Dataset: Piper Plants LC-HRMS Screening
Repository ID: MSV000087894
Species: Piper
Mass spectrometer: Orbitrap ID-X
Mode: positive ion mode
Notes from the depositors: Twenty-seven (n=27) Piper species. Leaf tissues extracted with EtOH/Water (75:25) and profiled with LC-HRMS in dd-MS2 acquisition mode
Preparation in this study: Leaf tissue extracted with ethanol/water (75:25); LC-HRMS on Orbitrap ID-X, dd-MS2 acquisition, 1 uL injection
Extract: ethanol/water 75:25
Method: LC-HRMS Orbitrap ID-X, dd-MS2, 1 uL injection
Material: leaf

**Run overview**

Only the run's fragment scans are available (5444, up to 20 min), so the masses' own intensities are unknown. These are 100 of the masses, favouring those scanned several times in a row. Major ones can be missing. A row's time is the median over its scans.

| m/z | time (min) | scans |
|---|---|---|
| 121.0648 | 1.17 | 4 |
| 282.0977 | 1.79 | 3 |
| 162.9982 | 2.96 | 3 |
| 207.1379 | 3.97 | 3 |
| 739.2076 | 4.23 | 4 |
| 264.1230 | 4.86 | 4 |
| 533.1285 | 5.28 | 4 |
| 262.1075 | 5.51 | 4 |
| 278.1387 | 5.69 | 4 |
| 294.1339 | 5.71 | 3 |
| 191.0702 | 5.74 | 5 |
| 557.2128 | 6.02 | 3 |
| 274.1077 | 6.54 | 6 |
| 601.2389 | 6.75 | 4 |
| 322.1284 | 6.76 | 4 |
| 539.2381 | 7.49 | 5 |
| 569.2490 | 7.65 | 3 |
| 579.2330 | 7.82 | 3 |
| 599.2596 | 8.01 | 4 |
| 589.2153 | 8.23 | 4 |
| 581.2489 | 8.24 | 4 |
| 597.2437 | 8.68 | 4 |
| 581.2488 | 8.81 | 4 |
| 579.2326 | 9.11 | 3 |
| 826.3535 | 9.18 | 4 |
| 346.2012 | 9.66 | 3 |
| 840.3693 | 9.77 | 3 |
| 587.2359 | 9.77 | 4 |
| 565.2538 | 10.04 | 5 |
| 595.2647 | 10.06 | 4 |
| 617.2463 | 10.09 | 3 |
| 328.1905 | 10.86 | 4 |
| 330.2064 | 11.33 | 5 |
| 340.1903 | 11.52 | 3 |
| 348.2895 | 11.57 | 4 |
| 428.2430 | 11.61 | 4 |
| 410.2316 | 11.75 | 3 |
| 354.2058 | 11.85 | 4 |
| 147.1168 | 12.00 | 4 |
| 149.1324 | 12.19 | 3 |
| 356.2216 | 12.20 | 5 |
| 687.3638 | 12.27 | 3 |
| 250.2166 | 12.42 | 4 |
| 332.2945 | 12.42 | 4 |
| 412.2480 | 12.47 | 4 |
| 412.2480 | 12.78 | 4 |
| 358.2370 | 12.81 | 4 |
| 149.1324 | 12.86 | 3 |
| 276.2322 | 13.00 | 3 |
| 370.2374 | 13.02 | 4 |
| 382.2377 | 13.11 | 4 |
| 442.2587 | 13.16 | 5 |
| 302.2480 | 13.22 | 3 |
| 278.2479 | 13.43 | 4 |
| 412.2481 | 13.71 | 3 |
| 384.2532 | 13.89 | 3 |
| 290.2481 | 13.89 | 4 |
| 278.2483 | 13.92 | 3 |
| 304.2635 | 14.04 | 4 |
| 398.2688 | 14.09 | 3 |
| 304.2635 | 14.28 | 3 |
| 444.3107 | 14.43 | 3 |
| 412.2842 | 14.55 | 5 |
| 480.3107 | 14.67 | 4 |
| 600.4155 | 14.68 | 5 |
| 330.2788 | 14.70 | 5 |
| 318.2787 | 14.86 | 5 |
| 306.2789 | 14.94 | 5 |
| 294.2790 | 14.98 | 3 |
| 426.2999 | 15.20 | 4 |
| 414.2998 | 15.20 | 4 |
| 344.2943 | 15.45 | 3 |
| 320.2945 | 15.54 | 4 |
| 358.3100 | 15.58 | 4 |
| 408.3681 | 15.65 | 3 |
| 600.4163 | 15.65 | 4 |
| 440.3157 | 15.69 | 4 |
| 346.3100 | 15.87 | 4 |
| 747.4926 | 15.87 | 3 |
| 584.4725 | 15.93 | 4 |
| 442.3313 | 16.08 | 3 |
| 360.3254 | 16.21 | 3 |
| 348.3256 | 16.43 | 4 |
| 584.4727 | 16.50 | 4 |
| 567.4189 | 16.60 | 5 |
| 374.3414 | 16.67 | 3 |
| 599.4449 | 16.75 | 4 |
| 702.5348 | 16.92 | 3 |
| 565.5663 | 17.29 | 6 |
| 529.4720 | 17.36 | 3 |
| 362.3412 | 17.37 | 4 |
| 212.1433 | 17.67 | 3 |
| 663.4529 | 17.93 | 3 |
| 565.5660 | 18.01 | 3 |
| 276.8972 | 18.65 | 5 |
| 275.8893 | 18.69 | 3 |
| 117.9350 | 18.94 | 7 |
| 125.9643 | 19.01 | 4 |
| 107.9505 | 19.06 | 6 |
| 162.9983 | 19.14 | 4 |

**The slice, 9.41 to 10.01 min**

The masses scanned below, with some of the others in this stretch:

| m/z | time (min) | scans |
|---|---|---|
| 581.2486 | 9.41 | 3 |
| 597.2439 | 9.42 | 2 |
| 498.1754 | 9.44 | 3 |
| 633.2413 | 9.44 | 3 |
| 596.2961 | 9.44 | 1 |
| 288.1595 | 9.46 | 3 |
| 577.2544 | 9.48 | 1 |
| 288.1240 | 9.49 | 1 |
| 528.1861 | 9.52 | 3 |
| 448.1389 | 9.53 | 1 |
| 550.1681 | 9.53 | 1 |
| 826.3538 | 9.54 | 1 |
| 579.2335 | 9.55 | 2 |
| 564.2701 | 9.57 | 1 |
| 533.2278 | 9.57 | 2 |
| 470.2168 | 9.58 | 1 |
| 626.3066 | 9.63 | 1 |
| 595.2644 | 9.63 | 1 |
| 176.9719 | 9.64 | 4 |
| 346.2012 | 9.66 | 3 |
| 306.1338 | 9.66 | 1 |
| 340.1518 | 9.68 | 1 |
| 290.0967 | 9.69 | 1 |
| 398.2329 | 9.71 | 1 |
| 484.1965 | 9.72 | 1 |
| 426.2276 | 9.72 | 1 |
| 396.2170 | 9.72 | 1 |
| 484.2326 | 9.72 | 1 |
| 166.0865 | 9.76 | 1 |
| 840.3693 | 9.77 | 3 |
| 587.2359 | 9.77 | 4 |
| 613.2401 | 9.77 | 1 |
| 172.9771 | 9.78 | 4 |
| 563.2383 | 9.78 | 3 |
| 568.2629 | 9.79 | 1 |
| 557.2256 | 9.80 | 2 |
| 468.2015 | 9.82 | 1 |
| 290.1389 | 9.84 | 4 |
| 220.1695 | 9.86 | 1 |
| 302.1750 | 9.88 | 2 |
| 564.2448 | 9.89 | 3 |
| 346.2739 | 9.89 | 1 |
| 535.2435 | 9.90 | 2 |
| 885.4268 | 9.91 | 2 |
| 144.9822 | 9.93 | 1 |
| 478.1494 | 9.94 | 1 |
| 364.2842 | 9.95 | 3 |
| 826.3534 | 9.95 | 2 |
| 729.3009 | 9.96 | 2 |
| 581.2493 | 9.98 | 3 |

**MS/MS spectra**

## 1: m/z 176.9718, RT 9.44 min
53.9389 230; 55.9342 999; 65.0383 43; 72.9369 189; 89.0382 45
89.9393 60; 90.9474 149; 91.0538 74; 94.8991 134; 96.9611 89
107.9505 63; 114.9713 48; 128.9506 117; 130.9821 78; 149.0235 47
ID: Reads as inorganic or metal-containing ion.

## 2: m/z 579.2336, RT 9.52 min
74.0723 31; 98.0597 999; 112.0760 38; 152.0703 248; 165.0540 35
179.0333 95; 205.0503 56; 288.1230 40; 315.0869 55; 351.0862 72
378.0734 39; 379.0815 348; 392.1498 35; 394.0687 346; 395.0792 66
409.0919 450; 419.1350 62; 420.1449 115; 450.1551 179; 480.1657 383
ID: Small ions: 152.0703 C8H10NO2+, 98.0597 C5H8NO+. Ranked ion formulas (unconfirmed): C31H35N2O9+, score 0.16. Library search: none.

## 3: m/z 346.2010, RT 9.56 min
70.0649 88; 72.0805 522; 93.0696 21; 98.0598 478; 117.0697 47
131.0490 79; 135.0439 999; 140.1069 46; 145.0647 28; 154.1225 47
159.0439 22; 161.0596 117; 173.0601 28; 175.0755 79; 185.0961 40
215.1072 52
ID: The ion is C20H28NO4+.

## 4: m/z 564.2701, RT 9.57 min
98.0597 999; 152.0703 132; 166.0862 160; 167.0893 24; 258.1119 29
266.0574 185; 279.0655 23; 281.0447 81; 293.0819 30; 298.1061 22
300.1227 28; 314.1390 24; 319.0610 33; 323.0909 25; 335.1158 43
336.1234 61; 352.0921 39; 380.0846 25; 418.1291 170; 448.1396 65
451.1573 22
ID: Small ions: 166.0862 C9H12NO2+, 152.0703 C8H10NO2+, 98.0597 C5H8NO+. Ranked ion formulas (unconfirmed): C31H38N3O7+, score 0.26. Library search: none.

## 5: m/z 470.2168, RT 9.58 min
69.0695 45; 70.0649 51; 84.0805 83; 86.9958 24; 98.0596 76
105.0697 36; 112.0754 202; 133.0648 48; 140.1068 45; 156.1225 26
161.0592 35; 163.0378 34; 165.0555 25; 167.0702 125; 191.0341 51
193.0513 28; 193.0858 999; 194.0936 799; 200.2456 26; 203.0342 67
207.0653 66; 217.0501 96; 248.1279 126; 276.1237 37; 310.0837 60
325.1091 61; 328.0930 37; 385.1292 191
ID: C26H32NO7+; most likely C26H31NO7 as [M+H]+. No structure assigned.

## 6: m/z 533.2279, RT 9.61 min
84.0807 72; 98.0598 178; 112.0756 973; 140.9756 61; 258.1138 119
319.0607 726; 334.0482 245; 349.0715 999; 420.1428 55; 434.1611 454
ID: Tentative composition C30H33N2O7+.

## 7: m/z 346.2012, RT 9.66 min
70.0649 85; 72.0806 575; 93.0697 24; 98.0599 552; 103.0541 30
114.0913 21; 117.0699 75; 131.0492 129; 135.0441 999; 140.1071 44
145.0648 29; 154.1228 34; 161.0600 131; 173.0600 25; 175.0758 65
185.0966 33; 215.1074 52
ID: The ion is C20H28NO4+. Class: Benzodioxoles.

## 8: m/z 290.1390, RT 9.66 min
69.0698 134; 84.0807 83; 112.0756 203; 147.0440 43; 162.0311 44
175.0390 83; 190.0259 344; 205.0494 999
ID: The ion is C16H20NO4+.

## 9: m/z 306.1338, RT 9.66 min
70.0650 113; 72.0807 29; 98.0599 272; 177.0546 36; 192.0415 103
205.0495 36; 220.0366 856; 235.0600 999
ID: The ion is C16H20NO5+.

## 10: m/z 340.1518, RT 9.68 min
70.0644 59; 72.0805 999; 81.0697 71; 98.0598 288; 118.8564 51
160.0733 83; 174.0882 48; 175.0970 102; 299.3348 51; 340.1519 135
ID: Tentative composition C18H23NNaO4+.

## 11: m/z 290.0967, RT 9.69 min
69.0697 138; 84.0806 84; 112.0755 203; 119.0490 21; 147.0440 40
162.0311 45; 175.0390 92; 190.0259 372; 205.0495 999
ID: Small ions: 112.0755 C6H10NO+, 84.0806 C5H10N+, 69.0697 C5H9+. No formula scored well. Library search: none.

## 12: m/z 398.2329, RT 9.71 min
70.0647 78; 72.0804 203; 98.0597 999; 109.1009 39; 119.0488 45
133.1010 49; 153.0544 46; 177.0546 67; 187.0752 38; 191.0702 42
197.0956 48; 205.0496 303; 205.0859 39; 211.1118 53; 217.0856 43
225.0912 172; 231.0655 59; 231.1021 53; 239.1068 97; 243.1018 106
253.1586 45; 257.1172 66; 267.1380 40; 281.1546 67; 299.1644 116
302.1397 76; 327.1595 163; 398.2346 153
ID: Tentative composition C24H32NO4+.

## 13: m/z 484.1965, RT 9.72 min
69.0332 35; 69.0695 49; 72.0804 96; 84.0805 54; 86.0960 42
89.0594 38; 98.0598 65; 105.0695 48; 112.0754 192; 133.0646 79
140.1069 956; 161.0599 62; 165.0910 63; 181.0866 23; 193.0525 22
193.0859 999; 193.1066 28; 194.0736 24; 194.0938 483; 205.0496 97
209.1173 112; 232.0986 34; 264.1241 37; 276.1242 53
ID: Tentative composition C26H30NO8+.

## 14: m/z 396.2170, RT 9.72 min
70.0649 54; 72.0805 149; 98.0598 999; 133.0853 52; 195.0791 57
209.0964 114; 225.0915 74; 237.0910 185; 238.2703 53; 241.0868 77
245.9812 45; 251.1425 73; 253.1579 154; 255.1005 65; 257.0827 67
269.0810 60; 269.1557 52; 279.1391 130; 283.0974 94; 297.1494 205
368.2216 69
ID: Small ions: 98.0598 C5H8NO+, 72.0805 C4H10N+, 70.0649 C4H8N+. No formula scored well. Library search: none.

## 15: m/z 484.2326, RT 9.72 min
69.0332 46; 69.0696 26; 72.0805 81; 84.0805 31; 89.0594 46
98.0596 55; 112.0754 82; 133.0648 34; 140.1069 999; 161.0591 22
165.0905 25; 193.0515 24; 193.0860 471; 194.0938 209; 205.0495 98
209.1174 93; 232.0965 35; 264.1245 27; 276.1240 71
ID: Small ions: 140.1069 C8H14NO+, 112.0754 C6H10NO+, 98.0596 C5H8NO+, 72.0805 C4H10N+. Ranked ion formulas (unconfirmed): C27H34NO7+, score 0.87. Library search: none.

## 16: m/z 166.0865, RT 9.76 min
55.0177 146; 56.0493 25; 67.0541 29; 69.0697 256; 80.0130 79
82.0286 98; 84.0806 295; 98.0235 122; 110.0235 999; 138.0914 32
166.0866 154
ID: The ion is C9H12NO2+.
Ranked candidates for C9H13NO3 [M+H-H2O]+: 0.24 4-oxo-4-piperidin-1-ylbut-2-enoic acid, O=C(O)C=CC(=O)N1CCCCC1; 0.76 something else

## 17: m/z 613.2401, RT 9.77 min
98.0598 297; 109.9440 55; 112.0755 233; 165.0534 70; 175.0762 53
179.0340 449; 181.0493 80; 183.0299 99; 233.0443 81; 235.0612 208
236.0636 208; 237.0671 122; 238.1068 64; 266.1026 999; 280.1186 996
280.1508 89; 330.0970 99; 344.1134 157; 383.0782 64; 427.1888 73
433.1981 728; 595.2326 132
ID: Small ions: 112.0755 C6H10NO+, 98.0598 C5H8NO+. No formula scored well. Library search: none.

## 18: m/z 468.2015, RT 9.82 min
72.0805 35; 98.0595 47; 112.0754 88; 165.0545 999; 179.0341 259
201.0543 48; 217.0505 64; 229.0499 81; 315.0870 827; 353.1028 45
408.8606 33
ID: Tentative composition C26H30NO7+. Another ion of the same compound would help confirm this.

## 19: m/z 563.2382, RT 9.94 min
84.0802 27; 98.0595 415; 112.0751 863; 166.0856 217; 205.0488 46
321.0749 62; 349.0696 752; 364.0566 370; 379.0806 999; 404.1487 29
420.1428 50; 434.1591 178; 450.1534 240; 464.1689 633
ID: C31H35N2O8+; most likely C31H34N2O8 as [M+H]+. No structure assigned.

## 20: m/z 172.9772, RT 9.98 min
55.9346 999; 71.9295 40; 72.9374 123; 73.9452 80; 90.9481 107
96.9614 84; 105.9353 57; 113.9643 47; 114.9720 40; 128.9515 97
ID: Reads as inorganic or metal-containing ion.

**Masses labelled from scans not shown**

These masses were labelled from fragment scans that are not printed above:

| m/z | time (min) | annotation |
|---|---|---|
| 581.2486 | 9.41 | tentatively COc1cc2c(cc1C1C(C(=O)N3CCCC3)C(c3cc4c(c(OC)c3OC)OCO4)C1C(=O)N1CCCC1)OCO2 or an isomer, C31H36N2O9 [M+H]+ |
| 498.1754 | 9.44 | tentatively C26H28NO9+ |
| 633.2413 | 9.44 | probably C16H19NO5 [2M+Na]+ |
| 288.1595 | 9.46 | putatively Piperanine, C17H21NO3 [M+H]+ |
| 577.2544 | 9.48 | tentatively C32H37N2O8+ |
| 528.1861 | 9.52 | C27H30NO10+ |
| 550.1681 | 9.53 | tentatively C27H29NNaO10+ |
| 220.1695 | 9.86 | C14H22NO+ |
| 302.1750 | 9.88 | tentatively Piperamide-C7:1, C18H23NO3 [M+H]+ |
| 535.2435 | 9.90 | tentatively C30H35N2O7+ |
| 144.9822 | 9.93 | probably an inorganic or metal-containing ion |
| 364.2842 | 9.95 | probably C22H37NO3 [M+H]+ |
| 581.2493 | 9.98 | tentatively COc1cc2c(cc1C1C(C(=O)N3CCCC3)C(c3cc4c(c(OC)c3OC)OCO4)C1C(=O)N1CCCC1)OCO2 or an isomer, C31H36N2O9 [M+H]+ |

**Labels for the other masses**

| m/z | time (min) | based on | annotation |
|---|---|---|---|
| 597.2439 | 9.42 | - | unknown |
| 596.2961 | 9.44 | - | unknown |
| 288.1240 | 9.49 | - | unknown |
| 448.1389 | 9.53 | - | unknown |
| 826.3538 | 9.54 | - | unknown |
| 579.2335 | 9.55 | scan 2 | unknown |
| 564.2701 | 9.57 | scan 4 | unknown |
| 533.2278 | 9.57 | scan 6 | tentatively C30H33N2O7+ |
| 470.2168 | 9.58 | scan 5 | probably C26H31NO7 [M+H]+ |
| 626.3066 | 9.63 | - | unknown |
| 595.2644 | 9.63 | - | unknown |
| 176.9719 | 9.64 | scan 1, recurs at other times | probably an inorganic or metal-containing ion (perhaps background, or a peak's tail) |
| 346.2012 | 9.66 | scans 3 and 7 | C20H28NO4+ |
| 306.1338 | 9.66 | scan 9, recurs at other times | C16H20NO5+ (perhaps background, or a peak's tail) |
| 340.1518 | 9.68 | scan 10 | tentatively C18H23NNaO4+ |
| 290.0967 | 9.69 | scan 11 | unknown |
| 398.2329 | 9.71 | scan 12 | tentatively C24H32NO4+ |
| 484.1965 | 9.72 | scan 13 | tentatively C26H30NO8+ |
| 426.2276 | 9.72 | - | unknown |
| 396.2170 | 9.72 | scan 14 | unknown |
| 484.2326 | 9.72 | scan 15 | unknown |
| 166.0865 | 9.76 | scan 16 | C9H12NO2+ |
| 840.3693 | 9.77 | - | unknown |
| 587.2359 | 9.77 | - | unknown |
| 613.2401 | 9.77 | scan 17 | unknown |
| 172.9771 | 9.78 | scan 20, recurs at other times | probably an inorganic or metal-containing ion (perhaps background, or a peak's tail) |
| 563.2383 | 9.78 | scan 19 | probably C31H34N2O8 [M+H]+ |
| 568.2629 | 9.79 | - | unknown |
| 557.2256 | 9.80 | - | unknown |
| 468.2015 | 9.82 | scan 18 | tentatively C26H30NO7+ |
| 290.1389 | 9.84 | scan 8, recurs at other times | C16H20NO4+ (perhaps background, or a peak's tail) |
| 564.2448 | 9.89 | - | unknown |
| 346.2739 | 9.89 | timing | probably [M+H-H2O]+ of the molecule that gives 364.2842 (C22H37NO3) |
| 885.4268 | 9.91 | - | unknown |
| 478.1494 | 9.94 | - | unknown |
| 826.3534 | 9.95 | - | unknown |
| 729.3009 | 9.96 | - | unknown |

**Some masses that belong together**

- At 9.95 min, 2 masses probably come from one molecule, C22H37NO3: 364.2842 [M+H]+ and 346.2739 [M+H-H2O]+.